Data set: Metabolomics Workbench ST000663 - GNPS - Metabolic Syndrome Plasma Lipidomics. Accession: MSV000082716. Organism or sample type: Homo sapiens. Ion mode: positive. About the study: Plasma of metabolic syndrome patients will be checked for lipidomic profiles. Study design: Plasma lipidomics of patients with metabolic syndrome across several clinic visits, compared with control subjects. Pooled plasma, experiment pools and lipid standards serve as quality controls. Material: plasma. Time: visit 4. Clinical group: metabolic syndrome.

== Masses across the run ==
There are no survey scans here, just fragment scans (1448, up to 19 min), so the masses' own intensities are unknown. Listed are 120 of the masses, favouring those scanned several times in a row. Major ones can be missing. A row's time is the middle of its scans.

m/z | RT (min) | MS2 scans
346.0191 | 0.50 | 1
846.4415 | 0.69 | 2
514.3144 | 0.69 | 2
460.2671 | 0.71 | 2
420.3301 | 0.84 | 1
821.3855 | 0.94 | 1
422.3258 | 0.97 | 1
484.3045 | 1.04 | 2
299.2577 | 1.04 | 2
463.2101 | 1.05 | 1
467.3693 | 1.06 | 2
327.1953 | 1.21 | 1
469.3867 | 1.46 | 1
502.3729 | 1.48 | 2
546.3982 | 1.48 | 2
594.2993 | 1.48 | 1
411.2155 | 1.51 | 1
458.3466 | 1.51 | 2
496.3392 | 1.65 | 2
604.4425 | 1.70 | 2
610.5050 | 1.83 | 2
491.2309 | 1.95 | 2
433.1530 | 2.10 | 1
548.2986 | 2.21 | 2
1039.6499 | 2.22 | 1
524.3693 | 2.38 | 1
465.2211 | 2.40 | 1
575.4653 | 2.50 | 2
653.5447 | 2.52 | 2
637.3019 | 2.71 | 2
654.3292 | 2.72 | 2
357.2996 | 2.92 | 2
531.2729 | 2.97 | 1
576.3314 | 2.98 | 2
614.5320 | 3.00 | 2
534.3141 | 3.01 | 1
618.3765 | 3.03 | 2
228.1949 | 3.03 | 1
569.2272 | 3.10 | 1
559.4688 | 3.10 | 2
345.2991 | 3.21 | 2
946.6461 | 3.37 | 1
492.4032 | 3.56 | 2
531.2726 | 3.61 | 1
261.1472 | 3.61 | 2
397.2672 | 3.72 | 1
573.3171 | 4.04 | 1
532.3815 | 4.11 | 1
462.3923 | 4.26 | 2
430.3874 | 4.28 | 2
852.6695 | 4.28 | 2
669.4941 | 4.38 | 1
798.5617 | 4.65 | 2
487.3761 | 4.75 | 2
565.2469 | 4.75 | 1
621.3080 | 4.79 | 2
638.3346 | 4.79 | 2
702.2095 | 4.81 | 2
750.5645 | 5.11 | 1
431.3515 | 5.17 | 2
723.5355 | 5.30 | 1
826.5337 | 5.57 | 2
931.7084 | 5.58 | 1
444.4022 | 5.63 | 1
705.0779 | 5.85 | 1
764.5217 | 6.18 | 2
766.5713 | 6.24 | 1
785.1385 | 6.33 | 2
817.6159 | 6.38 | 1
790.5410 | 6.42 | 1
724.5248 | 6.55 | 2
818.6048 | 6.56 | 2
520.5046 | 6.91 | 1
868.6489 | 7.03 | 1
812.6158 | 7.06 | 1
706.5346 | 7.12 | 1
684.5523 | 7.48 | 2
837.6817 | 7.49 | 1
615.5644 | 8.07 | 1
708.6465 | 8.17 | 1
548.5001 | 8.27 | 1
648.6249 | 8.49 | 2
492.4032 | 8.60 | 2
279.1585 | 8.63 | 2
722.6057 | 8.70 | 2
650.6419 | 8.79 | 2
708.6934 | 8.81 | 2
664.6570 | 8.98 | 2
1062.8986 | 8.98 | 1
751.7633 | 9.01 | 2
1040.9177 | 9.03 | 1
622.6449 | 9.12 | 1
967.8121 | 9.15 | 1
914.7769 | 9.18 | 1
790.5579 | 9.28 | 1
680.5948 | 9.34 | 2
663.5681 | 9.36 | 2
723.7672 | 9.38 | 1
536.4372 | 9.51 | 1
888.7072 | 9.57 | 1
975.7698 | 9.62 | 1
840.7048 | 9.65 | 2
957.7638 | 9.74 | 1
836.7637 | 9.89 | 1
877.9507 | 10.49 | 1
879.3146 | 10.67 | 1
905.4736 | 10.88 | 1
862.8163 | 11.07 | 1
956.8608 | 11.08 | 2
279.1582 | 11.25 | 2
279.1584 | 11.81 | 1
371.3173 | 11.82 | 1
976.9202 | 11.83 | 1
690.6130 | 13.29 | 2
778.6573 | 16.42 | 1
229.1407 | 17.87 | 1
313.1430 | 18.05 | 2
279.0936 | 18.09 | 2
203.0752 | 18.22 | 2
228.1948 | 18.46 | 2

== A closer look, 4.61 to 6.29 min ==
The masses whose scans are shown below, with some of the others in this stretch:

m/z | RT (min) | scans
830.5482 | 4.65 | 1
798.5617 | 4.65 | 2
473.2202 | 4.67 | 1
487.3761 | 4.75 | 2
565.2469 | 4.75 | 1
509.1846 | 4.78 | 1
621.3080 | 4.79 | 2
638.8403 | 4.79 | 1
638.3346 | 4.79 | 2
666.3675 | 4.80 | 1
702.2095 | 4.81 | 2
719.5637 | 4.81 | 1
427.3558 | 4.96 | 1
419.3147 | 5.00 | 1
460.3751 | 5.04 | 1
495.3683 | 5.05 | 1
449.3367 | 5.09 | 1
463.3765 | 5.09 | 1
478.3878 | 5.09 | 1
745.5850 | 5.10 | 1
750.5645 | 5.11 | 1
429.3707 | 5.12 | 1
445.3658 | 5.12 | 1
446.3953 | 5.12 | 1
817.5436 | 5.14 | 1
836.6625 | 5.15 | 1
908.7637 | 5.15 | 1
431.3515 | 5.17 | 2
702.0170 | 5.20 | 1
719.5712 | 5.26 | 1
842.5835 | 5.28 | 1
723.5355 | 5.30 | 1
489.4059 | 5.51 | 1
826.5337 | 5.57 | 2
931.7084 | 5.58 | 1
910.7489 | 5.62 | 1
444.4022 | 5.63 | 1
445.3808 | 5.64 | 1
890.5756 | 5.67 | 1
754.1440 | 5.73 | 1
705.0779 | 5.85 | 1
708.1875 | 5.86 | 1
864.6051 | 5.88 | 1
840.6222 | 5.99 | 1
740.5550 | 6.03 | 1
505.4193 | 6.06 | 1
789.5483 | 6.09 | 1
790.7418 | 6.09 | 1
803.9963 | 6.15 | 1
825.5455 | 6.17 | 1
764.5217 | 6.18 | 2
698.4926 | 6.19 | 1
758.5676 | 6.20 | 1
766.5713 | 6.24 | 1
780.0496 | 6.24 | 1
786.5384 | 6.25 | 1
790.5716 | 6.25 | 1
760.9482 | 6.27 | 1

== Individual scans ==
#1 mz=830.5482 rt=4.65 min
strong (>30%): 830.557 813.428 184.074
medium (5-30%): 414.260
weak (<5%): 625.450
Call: Ion formula probably C44H81NO11P+.

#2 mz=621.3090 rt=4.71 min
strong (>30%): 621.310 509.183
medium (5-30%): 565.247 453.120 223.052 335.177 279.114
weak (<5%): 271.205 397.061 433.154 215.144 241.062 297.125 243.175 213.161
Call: Ion C33H51O7P2+, likely [M+H]+ of C33H50O7P2; structure open.
Fragment ions: 621.310 C33H51O7P2+ precursor; 565.247 C29H43O7P2+ (loss of C4H8); 509.183 C25H35O7P2+; 433.154 C19H31O7P2+; 397.061 C17H19O7P2+; 271.205 C19H27O+; 223.052 C11H12O3P+; 215.144 C15H19O+

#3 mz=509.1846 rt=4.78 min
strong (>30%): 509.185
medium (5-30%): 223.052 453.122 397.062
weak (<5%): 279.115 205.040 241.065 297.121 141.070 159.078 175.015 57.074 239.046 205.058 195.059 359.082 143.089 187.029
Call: Likely metal adduct ion.

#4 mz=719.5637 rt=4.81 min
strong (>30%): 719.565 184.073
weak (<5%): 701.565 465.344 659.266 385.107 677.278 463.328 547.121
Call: Formula candidates: C39H80N2O7P+ 0.13.

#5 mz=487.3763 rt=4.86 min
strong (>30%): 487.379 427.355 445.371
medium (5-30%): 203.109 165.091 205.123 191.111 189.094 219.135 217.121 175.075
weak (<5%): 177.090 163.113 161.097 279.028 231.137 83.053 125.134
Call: Ion formula probably C31H51O4+. This scan alone may not settle the call.

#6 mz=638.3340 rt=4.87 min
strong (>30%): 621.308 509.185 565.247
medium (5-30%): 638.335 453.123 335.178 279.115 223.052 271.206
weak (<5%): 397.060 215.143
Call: Elutes with scan 2, and the two masses fit one molecule, C33H50O7P2, as [M+H]+ there and [M+NH4]+ here. So this ion is probably C33H54NO7P2+.
Chance of each structure for C33H50O7P2 [M+NH4]+: CC(C)(C)c1ccc(OP2OCC3(CO2)COP(=O)(Oc2ccc(C(C)(C)C)cc2C(C)(C)C)OC3)c(C(C)(C)C)c1: 0.39; something else: 0.61
Fragment ions: 638.335 C33H54NO7P2+ precursor; 621.308 C33H51O7P2+ (loss of NH3); 565.247 C29H43O7P2+ (loss of C4H11N); 509.185 C25H35O7P2+; 453.123 C21H27O7P2+; 279.115 C15H20O3P+; 271.206 C19H27O+; 223.052 C11H12O3P+

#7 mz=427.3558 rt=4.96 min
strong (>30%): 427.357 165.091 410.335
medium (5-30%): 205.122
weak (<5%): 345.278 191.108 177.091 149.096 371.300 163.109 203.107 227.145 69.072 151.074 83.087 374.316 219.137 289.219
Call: Ion formula probably C29H47O2+.
Chance of each structure for C29H46O2 [M+H]+: CC(C)=CCCC(C)=CCCC(C)CCCC1(C)CCc2c(C)c(O)c(C)c(C)c2O1: 0.47; C=CC(C(C)CCC=C(C)CCCC(C)C)C1(C)CCc2c(C)c(O)c(C)c(C)c2O1: 0.04; something else: 0.49
Fragment ions: 427.357 C29H47O2+ precursor; 345.278 C23H37O2+ (loss of C6H10); 219.137 C14H19O2+; 205.122 C13H17O2+; 203.107 C13H15O2+; 191.108 C12H15O2+; 177.091 C11H13O2+; 165.091 C10H13O2+; 149.096 C10H13O+

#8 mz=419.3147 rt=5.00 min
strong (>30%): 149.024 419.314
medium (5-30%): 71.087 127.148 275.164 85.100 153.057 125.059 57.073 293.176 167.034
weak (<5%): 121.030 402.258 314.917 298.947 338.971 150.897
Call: Likely Diisononyl phthalate, CC(C)CCCCCCOC(=O)c1ccccc1C(=O)OCCCCCCC(C)C or a close isomer (C26H42O4, [M+H]+).
Fragment ions: 419.314 C26H43O4+ precursor; 293.176 C17H25O4+; 275.164 C17H23O3+; 167.034 C8H7O4+; 149.024 C8H5O3+; 127.148 C9H19+; 125.059 C7H9O2+; 85.100 C6H13+; 71.087 C5H11+

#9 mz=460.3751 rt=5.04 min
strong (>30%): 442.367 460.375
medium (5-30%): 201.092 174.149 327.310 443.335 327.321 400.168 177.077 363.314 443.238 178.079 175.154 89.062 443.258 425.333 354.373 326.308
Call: Ion formula probably C29H50NO3+. This scan alone may not settle the call.
Chance of each structure for C29H49NO3 [M+H]+: CN(C)C(=O)CCCCCCCC1CC2CC(=O)CCC2(C)C2CCC3(C)C(O)CCC3C12: 0.07; 22,26-Acetimino-5alpha-cholestan-3beta, 16alpha-diol, CC(=O)N1CC(C)CCC1C(C)C1C(O)CC2C3CCC4CC(O)CCC4(C)C3CCC21C: 0.03; CCC(=O)N1CCCCC1C(C)(O)C1CCC2C3CCC4CC(O)CCC4(C)C3CCC21C: 0.03; something else: 0.87
Fragment ions: 460.375 C29H50NO3+ precursor; 442.367 C29H48NO2+ (loss of H2O); 201.092 C13H13O2+; 174.149 C9H20NO2+

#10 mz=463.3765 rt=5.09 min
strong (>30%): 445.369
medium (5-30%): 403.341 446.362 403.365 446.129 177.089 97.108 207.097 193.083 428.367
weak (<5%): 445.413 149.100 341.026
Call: Ion formula probably C29H51O4+.
Chance of each structure for C29H50O4 [M+H]+: Alpha-Tocospiro A, CC(=O)C1(O)C(C)=C(C)C(=O)C12CCC(C)(CCCC(C)CCCC(C)CCCC(C)C)O2: 0.13; CC(=O)C12OC(C)(CCCC(C)CCCC(C)CCCC(C)C)CCC1(O)C(=O)C(C)=C2C: 0.03; CC(CCCC(C)(C)O)C1CCC2C3CCC4C(=O)C(OCCO)CCC4(C)C3CCC12C: 0.03; something else: 0.81
Fragment ions: 445.369 C29H49O3+ (loss of H2O)

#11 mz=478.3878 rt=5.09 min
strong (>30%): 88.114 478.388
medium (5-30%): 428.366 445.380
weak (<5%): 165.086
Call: Ion formula C29H52NO4+; adduct and structure open. This scan alone may not settle the call.

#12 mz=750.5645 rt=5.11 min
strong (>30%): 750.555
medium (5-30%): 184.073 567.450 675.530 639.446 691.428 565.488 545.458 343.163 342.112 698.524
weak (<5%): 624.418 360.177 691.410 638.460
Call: Formula candidates: C40H81NO9P+ 0.13.

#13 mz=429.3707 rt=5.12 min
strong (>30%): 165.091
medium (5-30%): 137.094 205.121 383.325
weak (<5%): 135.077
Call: Ion formula C29H49O2+; adduct and structure open. This scan alone may not settle the call.
Fragment ions: 165.091 C10H13O2+

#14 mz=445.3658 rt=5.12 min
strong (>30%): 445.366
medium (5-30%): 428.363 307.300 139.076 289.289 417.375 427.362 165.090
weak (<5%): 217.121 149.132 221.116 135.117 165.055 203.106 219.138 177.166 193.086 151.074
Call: Ion formula probably C29H49O3+.
Chance of each structure for C29H48O3 [M+H]+: Cc1c(C)c2c(c(C)c1O)CC(=O)C(C)(CCCC(C)CCCC(C)CCCC(C)C)O2: 0.07; Cc1c(C)c2c(c(C=O)c1O)CCC(C)(CCCC(C)CCCC(C)CCCC(C)C)O2: 0.06; Cc1c(C)c2c(c(C)c1O)C(=O)CC(C)(CCCC(C)CCCC(C)CCCC(C)C)O2: 0.04; something else: 0.83
Fragment ions: 445.366 C29H49O3+ precursor; 417.375 C28H49O2+ (loss of CO); 307.300 C21H39O+; 289.289 C21H37+; 221.116 C13H17O3+; 219.138 C14H19O2+; 217.121 C14H17O2+; 203.106 C13H15O2+; 193.086 C11H13O3+; 165.055 C9H9O3+; 149.132 C11H17+; 139.076 C8H11O2+; 135.117 C10H15+

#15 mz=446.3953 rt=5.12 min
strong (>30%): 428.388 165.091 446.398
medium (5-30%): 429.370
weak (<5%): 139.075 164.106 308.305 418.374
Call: Precursor loses NH3 to 429.370, H2O to 428.388. Formula candidates: C29H52NO2+ 0.83; C27H53NNaO2+ 0.10. The first would be C29H51NO2 as [M+H]+. Under C29H52NO2+: assigned product ions: 428.388 C29H50NO+, 165.091 C10H13O2+.

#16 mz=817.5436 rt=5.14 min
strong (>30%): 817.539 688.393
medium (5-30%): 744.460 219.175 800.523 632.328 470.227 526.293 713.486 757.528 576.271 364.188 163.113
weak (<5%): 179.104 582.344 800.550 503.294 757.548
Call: Precursor loses NH3 to 800.523, C2H4O2 to 757.528.

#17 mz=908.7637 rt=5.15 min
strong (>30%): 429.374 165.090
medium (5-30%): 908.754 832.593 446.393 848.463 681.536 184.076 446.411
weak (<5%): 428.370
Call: Ion formula probably C58H102NO6+.
Chance of each structure for C58H98O6 [M+NH4]+: Cc1c(C)c2c(c(C)c1O)CC(OOC1Cc3c(C)c(O)c(C)c(C)c3OC1(C)CCCC(C)CCCC(C)CCCC(C)C)C(C)(CCCC(C)CCCC(C)CCCC(C)C)O2: 0.45; something else: 0.55
Fragment ions: 446.393 C33H50+•; 429.374 C29H49O2+; 184.076 C12H10NO+

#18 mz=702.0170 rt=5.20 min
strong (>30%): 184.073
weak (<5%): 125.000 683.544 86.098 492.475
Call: Formula candidates: C19H22ClFNO24+ 0.99.

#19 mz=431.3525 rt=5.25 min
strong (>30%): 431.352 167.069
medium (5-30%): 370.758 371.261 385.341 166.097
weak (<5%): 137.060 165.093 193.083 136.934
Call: Ion formula probably C28H47O3+. This scan alone may not settle the call.

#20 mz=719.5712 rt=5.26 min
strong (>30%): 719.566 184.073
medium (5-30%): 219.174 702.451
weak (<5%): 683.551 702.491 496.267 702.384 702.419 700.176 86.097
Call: Ion formula probably C39H80N2O7P+. This scan alone may not settle the call.
Fragment ions: 719.566 C39H80N2O7P+ precursor; 683.551 C39H76N2O5P+ (loss of 2 H2O); 219.174 C15H23O+; 184.073 C5H15NO4P+

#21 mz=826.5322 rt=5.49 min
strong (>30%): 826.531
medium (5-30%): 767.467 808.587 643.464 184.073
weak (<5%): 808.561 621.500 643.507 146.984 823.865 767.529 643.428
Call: Ion C46H78NNaO8P+, likely [M+Na]+ of C46H78NO8P; structure open.
Fragment ions: 826.531 C46H78NNaO8P+ precursor; 767.467 C43H69NaO8P+ (loss of C3H9N); 643.428 C33H65NaO8P+; 146.984 C4H4O4P+

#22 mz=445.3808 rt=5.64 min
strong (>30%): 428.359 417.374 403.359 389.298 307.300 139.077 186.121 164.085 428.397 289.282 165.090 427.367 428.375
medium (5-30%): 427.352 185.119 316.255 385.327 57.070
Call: Precursor loses NH3 to 428.359. By mass alone: 57.070 C4H9+.

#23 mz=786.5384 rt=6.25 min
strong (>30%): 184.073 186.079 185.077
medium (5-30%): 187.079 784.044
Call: Ion formula probably C42H78N2O9P+. The selected precursor is its M+1 isotope peak.

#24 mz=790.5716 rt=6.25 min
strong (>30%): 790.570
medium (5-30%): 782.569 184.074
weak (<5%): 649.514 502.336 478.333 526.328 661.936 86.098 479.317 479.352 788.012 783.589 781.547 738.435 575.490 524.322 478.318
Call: [M+H]+ of PC O-38:7, C46H80NO7P (rule-based lipid annotation).
Fragment ions: 790.570 C46H81NO7P+ precursor; 526.328 C28H49NO6P+; 184.074 C5H15NO4P+; 86.098 C5H12N+

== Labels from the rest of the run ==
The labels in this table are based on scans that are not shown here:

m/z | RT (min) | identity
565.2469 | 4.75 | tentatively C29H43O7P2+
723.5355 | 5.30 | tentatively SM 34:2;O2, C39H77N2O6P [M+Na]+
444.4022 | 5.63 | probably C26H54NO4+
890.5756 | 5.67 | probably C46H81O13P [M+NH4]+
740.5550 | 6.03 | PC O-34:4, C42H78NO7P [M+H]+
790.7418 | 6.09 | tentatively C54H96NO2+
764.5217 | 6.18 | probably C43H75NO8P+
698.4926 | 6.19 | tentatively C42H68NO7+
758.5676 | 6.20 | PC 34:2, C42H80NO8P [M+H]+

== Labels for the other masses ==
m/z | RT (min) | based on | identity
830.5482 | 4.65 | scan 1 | tentatively C44H81NO11P+
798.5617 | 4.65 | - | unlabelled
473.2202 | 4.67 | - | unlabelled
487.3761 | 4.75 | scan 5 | tentatively C31H51O4+
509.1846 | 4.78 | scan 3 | probably a metal adduct ion
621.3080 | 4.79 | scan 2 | probably C33H50O7P2 [M+H]+
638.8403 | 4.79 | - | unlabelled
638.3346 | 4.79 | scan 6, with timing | probably [M+NH4]+ of the molecule that gives 621.3080 (C33H50O7P2)
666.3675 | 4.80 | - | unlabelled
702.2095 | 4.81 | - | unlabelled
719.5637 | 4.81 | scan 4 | unlabelled
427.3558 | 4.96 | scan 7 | tentatively C29H47O2+
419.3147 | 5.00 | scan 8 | likely Diisononyl phthalate or an isomer, C26H42O4 [M+H]+, usually a lab contaminant
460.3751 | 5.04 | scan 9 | tentatively C29H50NO3+
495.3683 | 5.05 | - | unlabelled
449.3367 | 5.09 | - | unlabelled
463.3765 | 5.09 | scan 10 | tentatively C29H51O4+
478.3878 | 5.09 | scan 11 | probably C29H52NO4+
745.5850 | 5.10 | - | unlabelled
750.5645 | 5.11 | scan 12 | unlabelled
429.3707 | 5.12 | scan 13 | probably C29H49O2+
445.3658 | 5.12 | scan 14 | tentatively C29H49O3+
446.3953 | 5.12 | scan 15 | unlabelled
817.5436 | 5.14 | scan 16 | unlabelled
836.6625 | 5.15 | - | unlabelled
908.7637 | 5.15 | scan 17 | tentatively C58H102NO6+
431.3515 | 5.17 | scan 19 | tentatively C28H47O3+
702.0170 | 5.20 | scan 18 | unlabelled
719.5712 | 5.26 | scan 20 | tentatively C39H80N2O7P+
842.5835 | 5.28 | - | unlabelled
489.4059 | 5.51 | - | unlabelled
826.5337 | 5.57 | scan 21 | probably C46H78NO8P [M+Na]+
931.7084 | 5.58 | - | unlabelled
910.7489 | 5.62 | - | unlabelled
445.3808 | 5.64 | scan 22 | unlabelled
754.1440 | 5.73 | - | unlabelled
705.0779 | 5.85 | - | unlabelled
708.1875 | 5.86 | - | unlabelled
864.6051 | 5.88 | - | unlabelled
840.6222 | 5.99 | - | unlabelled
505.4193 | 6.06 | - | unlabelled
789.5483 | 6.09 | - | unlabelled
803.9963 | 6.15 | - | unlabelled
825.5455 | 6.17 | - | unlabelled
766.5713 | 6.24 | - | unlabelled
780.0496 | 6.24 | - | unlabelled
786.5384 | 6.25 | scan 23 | perhaps an isotope peak of C42H78N2O9P+
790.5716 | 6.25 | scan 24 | PC O-38:7, C46H80NO7P [M+H]+
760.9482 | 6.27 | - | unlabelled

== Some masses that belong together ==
- At 4.79 min, 2 masses probably come from one molecule, C33H50O7P2: 621.3080 [M+H]+ and 638.3346 [M+NH4]+.